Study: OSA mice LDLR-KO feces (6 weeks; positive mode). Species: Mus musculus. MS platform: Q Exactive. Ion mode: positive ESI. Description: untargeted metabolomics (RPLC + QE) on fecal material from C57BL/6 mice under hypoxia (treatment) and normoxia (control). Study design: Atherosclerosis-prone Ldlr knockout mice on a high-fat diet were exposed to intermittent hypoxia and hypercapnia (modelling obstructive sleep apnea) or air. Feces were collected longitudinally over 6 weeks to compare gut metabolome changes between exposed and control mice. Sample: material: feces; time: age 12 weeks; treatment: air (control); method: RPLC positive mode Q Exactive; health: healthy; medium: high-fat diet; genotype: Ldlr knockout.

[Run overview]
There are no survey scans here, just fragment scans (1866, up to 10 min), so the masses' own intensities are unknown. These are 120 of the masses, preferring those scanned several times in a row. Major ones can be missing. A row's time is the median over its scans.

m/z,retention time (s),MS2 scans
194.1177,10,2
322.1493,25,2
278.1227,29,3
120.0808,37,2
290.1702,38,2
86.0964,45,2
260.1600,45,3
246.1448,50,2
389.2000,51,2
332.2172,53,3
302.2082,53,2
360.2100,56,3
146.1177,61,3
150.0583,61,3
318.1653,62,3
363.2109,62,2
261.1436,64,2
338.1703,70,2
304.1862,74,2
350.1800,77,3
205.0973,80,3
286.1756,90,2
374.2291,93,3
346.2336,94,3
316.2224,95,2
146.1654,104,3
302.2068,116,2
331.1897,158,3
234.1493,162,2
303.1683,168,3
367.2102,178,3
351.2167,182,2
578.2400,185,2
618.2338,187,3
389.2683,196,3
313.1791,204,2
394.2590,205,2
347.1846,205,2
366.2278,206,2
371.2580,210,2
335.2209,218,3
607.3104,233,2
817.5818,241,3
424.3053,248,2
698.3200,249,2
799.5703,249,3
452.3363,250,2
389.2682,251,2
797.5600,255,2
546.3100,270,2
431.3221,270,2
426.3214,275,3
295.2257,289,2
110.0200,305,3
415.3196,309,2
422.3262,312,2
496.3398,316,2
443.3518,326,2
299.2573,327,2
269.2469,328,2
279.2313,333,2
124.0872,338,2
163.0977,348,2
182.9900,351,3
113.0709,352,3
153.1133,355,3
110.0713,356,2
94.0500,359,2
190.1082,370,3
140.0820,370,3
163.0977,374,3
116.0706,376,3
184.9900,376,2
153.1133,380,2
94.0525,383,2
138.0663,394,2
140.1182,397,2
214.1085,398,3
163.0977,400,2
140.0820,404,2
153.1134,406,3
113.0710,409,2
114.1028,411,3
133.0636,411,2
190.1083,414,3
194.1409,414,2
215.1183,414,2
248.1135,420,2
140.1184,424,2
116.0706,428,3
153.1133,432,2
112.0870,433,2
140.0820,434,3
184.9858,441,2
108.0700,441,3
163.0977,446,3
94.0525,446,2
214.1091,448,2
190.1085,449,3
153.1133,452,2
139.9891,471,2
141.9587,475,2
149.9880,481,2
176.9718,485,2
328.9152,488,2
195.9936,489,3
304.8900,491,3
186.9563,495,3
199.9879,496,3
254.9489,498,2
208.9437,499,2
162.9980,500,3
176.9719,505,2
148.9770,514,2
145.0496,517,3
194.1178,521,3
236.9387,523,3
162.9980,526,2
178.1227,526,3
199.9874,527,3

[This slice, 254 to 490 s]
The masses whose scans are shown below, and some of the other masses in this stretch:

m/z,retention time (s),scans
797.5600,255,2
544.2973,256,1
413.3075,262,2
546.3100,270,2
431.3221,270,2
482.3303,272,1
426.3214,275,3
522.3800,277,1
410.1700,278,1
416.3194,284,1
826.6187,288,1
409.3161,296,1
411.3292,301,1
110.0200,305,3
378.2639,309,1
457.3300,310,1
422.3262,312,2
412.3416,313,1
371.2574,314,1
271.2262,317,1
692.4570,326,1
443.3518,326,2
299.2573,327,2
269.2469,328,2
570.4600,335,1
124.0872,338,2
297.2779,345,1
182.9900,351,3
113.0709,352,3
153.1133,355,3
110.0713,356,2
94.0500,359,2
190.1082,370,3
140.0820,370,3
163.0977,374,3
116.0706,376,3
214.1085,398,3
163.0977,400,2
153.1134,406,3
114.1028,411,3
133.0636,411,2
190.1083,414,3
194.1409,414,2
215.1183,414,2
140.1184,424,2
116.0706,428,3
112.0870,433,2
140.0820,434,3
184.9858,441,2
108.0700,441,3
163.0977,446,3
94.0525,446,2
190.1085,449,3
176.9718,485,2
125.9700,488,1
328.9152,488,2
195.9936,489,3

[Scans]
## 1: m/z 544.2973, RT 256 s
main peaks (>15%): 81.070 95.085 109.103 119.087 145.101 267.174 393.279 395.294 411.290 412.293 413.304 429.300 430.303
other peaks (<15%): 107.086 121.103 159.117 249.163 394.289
The ion is C27H46NO8S+. Class: Steroids and steroid derivatives.
Assigned peaks: 429.300 = C24H45O4S+; 411.290 = C24H43O3S+; 267.174 = C19H23O+; 249.163 = C19H21+; 159.117 = C12H15+; 145.101 = C11H13+; 109.103 = C8H13+; 107.086 = C8H11+; 95.085 = C7H11+; 81.070 = C6H9+

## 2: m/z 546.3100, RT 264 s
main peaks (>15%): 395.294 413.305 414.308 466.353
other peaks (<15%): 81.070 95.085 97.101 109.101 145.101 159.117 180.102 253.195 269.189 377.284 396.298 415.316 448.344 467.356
The ion is C27H48NO8S+. Class: Steroids and steroid derivatives.
Assigned peaks: 466.353 = C27H48NO5+; 413.305 = C24H45O3S+; 395.294 = C24H43O2S+; 269.189 = C19H25O+; 180.102 = C10H14NO2+; 159.117 = C12H15+; 145.101 = C11H13+

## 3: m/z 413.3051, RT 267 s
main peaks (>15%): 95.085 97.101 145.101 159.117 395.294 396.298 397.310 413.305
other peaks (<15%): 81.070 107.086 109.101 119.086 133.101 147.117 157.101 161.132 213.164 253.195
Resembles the [M+H-2H2O]+ spectrum of Latimerol (CC(CCCC(CO)CO)C1CCC2C3C(O)CC4CC(O)CCC4(C)C3CC(O)C12C, m/z 417.3363); the precursor differs by -H4. That gives C27H41O3+. Treat the relationship as a lead only.
Assigned peaks: 413.305 = precursor; 395.294 = C27H39O2+; 253.195 = C19H25+; 213.164 = C16H21+; 161.132 = C12H17+; 159.117 = C12H15+; 157.101 = C12H13+; 147.117 = C11H15+; 145.101 = C11H13+; 133.101 = C10H13+; 119.086 = C9H11+; 109.101 = C8H13+; 107.086 = C8H11+; 95.085 = C7H11+

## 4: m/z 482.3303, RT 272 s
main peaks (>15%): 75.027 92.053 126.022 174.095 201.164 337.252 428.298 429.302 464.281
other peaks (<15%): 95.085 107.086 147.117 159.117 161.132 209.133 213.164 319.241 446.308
Tentatively CSCCNC(=O)CCC(C)C1CCC2C3C(O)C(O)C4CC(O)CCC4(C)C3CCC12C (C27H47NO4S, [M+H]+). Class: Steroids and steroid derivatives.
Possible structures for C27H47NO4S [M+H]+ (probability): CSCCNC(=O)CCC(C)C1CCC2C3C(O)C(O)C4CC(O)CCC4(C)C3CCC12C 0.51; CSCCNC(=O)CCC(C)C1CCC2C3C(O)CC4CC(O)CCC4(C)C3CC(O)C12C 0.17; not listed 0.32
Assigned peaks: 446.308 = C27H44NO2S+; 428.298 = C27H42NOS+; 337.252 = C24H33O+; 319.241 = C24H31+; 213.164 = C16H21+; 209.133 = C16H17+; 201.164 = C15H21+; 174.095 = C8H16NOS+; 161.132 = C12H17+; 159.117 = C12H15+; 147.117 = C11H15+; 126.022 = C2H8NO3S+; 107.086 = C8H11+; 95.085 = C7H11+; 92.053 = C3H10NS+; 75.027 = C3H7S+

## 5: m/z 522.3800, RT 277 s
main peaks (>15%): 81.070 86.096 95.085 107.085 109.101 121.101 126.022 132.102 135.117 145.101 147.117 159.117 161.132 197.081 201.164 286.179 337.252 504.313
Likely formula C30H51NO6 ([M+H]+, ion C30H52NO6+). Class: Steroids and steroid derivatives.
Possible structures for C30H51NO6 [M+H]+ (probability): CC(C)CC(NC(=O)CCC(C)C1CCC2C3C(O)C(O)C4CC(O)CCC4(C)C3CCC12C)C(=O)O (in silico) 0.20; Ile/Leu-gMCA, CCC(C)C(NC(=O)CCC(C)C1CCC2C3C(O)C(O)C4CC(O)CCC4(C)C3CCC12C)C(=O)O (in silico) 0.03; not listed 0.77
Assigned peaks: 286.179 = C18H24NO2+; 201.164 = C15H21+; 197.081 = C10H13O4+; 161.132 = C12H17+; 159.117 = C12H15+; 147.117 = C11H15+; 145.101 = C11H13+; 135.117 = C10H15+; 132.102 = C6H14NO2+; 121.101 = C9H13+; 109.101 = C8H13+; 107.085 = C8H11+; 95.085 = C7H11+; 86.096 = C5H12N+; 81.070 = C6H9+

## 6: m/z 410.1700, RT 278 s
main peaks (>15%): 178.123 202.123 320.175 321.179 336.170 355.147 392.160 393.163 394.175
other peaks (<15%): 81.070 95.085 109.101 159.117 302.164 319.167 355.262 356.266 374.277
Ion C20H23F3N3O3+; neutral C20H22F3N3O3, RDBE 10; structure open.
Assigned peaks: 392.160 = C20H21F3N3O2+; 302.164 = C17H21FN3O+; 109.101 = C8H13+; 95.085 = C7H11+; 81.070 = C6H9+

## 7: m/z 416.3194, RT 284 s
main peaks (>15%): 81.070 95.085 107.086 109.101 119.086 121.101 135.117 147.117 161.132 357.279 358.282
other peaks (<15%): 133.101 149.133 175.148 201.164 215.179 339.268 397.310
The ion is C26H42NO3+. Class: Steroids and steroid derivatives.
Assigned peaks: 357.279 = C24H37O2+; 339.268 = C24H35O+; 215.179 = C16H23+; 201.164 = C15H21+; 175.148 = C13H19+; 161.132 = C12H17+; 149.133 = C11H17+; 147.117 = C11H15+; 135.117 = C10H15+; 133.101 = C10H13+; 121.101 = C9H13+; 119.086 = C9H11+; 109.101 = C8H13+; 107.086 = C8H11+; 95.085 = C7H11+; 81.070 = C6H9+

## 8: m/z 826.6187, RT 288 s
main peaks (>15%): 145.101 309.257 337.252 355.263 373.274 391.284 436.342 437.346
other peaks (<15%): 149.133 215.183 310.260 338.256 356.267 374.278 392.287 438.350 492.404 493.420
The ion is C50H84NO8+. This ion alone may not settle the call.
Assigned peaks: 492.404 = C30H54NO4+; 436.342 = C26H46NO4+; 391.284 = C24H39O4+; 373.274 = C24H37O3+; 355.263 = C24H35O2+; 337.252 = C24H33O+; 309.257 = C23H33+; 149.133 = C11H17+; 145.101 = C11H13+

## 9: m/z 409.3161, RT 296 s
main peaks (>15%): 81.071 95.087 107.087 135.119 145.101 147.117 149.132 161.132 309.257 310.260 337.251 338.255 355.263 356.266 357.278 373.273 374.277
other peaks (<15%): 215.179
By mass alone: 161.132 C12H17+, 149.132 C11H17+, 147.117 C11H15+, 145.101 C11H13+.

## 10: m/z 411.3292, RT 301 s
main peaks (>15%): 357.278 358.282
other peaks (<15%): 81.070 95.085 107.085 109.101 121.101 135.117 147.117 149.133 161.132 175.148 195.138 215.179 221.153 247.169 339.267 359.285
By mass alone: 161.132 C12H17+, 149.133 C11H17+, 147.117 C11H15+, 135.117 C10H15+, 121.101 C9H13+, 109.101 C8H13+, 107.085 C8H11+, 95.085 C7H11+, 81.070 C6H9+.

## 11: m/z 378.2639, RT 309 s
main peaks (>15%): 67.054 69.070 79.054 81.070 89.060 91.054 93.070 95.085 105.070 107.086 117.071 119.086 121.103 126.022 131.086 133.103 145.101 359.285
The ion is C22H36NO4+. Class: Fatty Acyls.
Assigned peaks: 145.101 = C11H13+; 131.086 = C10H11+; 119.086 = C9H11+; 117.071 = C9H9+; 107.086 = C8H11+; 105.070 = C8H9+; 95.085 = C7H11+; 93.070 = C7H9+; 91.054 = C7H7+; 81.070 = C6H9+; 79.054 = C6H7+; 69.070 = C5H9+; 67.054 = C5H7+

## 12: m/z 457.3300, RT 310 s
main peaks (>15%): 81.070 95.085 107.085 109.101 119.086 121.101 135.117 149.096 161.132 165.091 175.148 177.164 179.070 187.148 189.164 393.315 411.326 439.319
Likely formula C29H44O4 ([M+H]+, ion C29H45O4+).
Possible structures for C29H44O4 [M+H]+ (probability): 30-Norhederagenin, C=C1CCC2(C(=O)O)CCC3(C)C(=CCC4C5(C)CCC(O)C(C)(CO)C5CCC43C)C2C1 0.11; CC(C)=CCCC1=C2C(CC3(C)C2CC(O)C2C4(C)CCC(O)C(C)C4CCC23C)OC1=O 0.04; not listed 0.85
Assigned peaks: 439.319 = C29H43O3+; 411.326 = C28H43O2+; 393.315 = C28H41O+; 189.164 = C14H21+; 187.148 = C14H19+; 179.070 = C10H11O3+; 177.164 = C13H21+; 175.148 = C13H19+; 165.091 = C10H13O2+; 161.132 = C12H17+; 149.096 = C10H13O+; 135.117 = C10H15+; 121.101 = C9H13+; 119.086 = C9H11+; 109.101 = C8H13+; 107.085 = C8H11+; 95.085 = C7H11+; 81.070 = C6H9+

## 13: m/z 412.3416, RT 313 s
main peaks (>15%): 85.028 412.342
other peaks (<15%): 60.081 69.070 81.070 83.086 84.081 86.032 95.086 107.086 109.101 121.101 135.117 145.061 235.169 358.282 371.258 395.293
Lipid: CAR 17:1 (C24H45NO4, [M+H]+).
Assigned peaks: 412.342 = precursor; 135.117 = C10H15+; 109.101 = C8H13+; 107.086 = C8H11+; 95.086 = C7H11+; 85.028 = C4H5O2+; 84.081 = C5H10N+; 81.070 = C6H9+; 69.070 = C5H9+; 60.081 = C3H10N+

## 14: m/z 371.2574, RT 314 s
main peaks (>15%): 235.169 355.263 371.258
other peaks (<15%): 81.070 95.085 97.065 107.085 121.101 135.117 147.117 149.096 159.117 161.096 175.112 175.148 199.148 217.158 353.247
C24H34O3, [M+H]+: CC(CCC(=O)O)C1CCC2C3=CC=C4CC(=O)CCC4(C)C3CCC21C or an isomer (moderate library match).
Assigned peaks: 371.258 = precursor; 353.247 = C24H33O2+; 235.169 = C15H23O2+; 217.158 = C15H21O+; 199.148 = C15H19+; 175.148 = C13H19+; 175.112 = C12H15O+; 161.096 = C11H13O+; 159.117 = C12H15+; 149.096 = C10H13O+; 147.117 = C11H15+; 135.117 = C10H15+; 121.101 = C9H13+; 107.085 = C8H11+; 97.065 = C6H9O+; 95.085 = C7H11+

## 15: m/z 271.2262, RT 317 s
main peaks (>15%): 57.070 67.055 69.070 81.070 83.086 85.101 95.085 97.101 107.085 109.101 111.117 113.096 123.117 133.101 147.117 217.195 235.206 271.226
Level 3: related to FA 18:1;O2, with -C2H4O (-44.0262 Da). Ion C16H31O3+, neutral C16H30O3. The scaffold is a hypothesis.
Assigned peaks: 271.226 = precursor; 235.206 = C16H27O+; 217.195 = C16H25+; 147.117 = C11H15+; 133.101 = C10H13+; 123.117 = C9H15+; 113.096 = C7H13O+; 109.101 = C8H13+; 107.085 = C8H11+; 97.101 = C7H13+; 95.085 = C7H11+; 85.101 = C6H13+; 83.086 = C6H11+; 81.070 = C6H9+; 69.070 = C5H9+; 67.055 = C5H7+; 57.070 = C4H9+

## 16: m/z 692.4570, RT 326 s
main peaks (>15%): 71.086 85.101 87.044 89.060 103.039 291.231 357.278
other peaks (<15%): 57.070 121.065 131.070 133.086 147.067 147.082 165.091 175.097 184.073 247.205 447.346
Likely formula C35H62O12 ([M+NH4]+, ion C35H66NO12+).
Possible structures for C35H62O12 [M+NH4]+ (probability): CCCCCCCCCc1ccc(OCCOCCOCCOCCOCCOCCOCCOCCOCCOCC(=O)O)cc1 0.48; CCC(C)CCC(CC)c1ccc(OCCOCCOCCOCCOCCOCCOCCOCCOCCOCC(=O)O)cc1 0.07; not listed 0.45
Assigned peaks: 357.278 = C24H37O2+; 291.231 = C19H31O2+; 247.205 = C17H27O+; 175.097 = C8H15O4+; 165.091 = C10H13O2+; 133.086 = C6H13O3+; 131.070 = C6H11O3+; 121.065 = C8H9O+; 103.039 = C4H7O3+; 89.060 = C4H9O2+; 87.044 = C4H7O2+; 85.101 = C6H13+; 71.086 = C5H11+; 57.070 = C4H9+

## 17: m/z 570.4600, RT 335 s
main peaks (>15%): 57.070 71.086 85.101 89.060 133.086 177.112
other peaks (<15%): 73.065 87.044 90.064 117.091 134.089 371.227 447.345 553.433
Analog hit: Polidocanol | CCCCCCCCCCCCOCCOCCOCCOCCOCCOCCOCCOCCOCCO | [M+NH4]+ | delta -30.0106 | -CH2O. So [M+NH4]+ of C29H60O9. Treat the relationship as a lead only.
Assigned peaks: 553.433 = C29H61O9+; 177.112 = C8H17O4+; 133.086 = C6H13O3+; 117.091 = C6H13O2+; 89.060 = C4H9O2+; 87.044 = C4H7O2+; 85.101 = C6H13+; 73.065 = C4H9O+; 71.086 = C5H11+; 57.070 = C4H9+

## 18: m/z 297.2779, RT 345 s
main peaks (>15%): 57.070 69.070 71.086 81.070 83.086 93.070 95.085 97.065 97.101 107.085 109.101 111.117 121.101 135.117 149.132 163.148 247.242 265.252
The ion is C19H37O2+. Class: Fatty Acyls.
Assigned peaks: 265.252 = C18H33O+; 247.242 = C18H31+; 163.148 = C12H19+; 149.132 = C11H17+; 135.117 = C10H15+; 121.101 = C9H13+; 111.117 = C8H15+; 109.101 = C8H13+; 107.085 = C8H11+; 97.101 = C7H13+; 97.065 = C6H9O+; 95.085 = C7H11+; 93.070 = C7H9+; 83.086 = C6H11+; 81.070 = C6H9+; 71.086 = C5H11+; 69.070 = C5H9+; 57.070 = C4H9+

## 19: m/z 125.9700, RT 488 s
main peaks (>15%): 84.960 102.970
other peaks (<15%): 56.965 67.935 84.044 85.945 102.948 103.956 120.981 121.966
Reads as inorganic or metal-containing ion.

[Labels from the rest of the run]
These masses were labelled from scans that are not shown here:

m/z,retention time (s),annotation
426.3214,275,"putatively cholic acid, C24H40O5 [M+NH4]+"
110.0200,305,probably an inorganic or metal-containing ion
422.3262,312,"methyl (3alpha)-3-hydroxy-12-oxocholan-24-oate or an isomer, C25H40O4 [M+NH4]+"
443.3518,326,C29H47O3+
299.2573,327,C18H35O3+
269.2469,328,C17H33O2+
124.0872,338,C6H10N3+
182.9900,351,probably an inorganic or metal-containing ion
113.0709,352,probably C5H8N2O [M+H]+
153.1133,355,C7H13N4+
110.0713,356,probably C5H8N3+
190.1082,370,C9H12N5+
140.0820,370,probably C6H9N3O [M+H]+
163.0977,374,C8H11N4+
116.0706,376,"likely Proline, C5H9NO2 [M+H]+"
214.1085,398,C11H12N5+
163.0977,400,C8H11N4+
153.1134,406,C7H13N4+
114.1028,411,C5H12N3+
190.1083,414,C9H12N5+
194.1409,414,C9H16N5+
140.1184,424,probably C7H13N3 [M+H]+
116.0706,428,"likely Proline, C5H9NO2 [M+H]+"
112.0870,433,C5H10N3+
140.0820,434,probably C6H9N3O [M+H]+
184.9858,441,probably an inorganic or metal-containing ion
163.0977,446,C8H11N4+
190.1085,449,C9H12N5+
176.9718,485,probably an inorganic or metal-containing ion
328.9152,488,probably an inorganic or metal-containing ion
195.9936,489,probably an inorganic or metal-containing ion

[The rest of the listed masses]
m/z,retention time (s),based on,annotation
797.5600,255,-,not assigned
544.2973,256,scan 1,C27H46NO8S+
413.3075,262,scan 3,C27H41O3+
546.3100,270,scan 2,C27H48NO8S+
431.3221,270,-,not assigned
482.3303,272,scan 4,"tentatively CSCCNC(=O)CCC(C)C1CCC2C3C(O)C(O)C4CC(O)CCC4(C)C3CCC12C, C27H47NO4S [M+H]+"
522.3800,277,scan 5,probably C30H51NO6 [M+H]+
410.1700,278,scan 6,C20H23F3N3O3+
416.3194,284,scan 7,C26H42NO3+
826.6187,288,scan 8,probably C50H84NO8+
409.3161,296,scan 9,not assigned
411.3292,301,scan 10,not assigned
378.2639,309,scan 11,C22H36NO4+
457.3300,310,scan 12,probably C29H44O4 [M+H]+
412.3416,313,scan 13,"CAR 17:1, C24H45NO4 [M+H]+"
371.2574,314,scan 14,"tentatively CC(CCC(=O)O)C1CCC2C3=CC=C4CC(=O)CCC4(C)C3CCC21C or an isomer, C24H34O3 [M+H]+"
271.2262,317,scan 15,C16H31O3+
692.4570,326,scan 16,probably C35H62O12 [M+NH4]+
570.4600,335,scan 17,probably C29H60O9 [M+NH4]+
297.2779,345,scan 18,C19H37O2+
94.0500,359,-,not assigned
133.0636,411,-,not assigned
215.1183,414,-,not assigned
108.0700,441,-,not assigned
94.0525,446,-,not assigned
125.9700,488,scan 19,probably an inorganic or metal-containing ion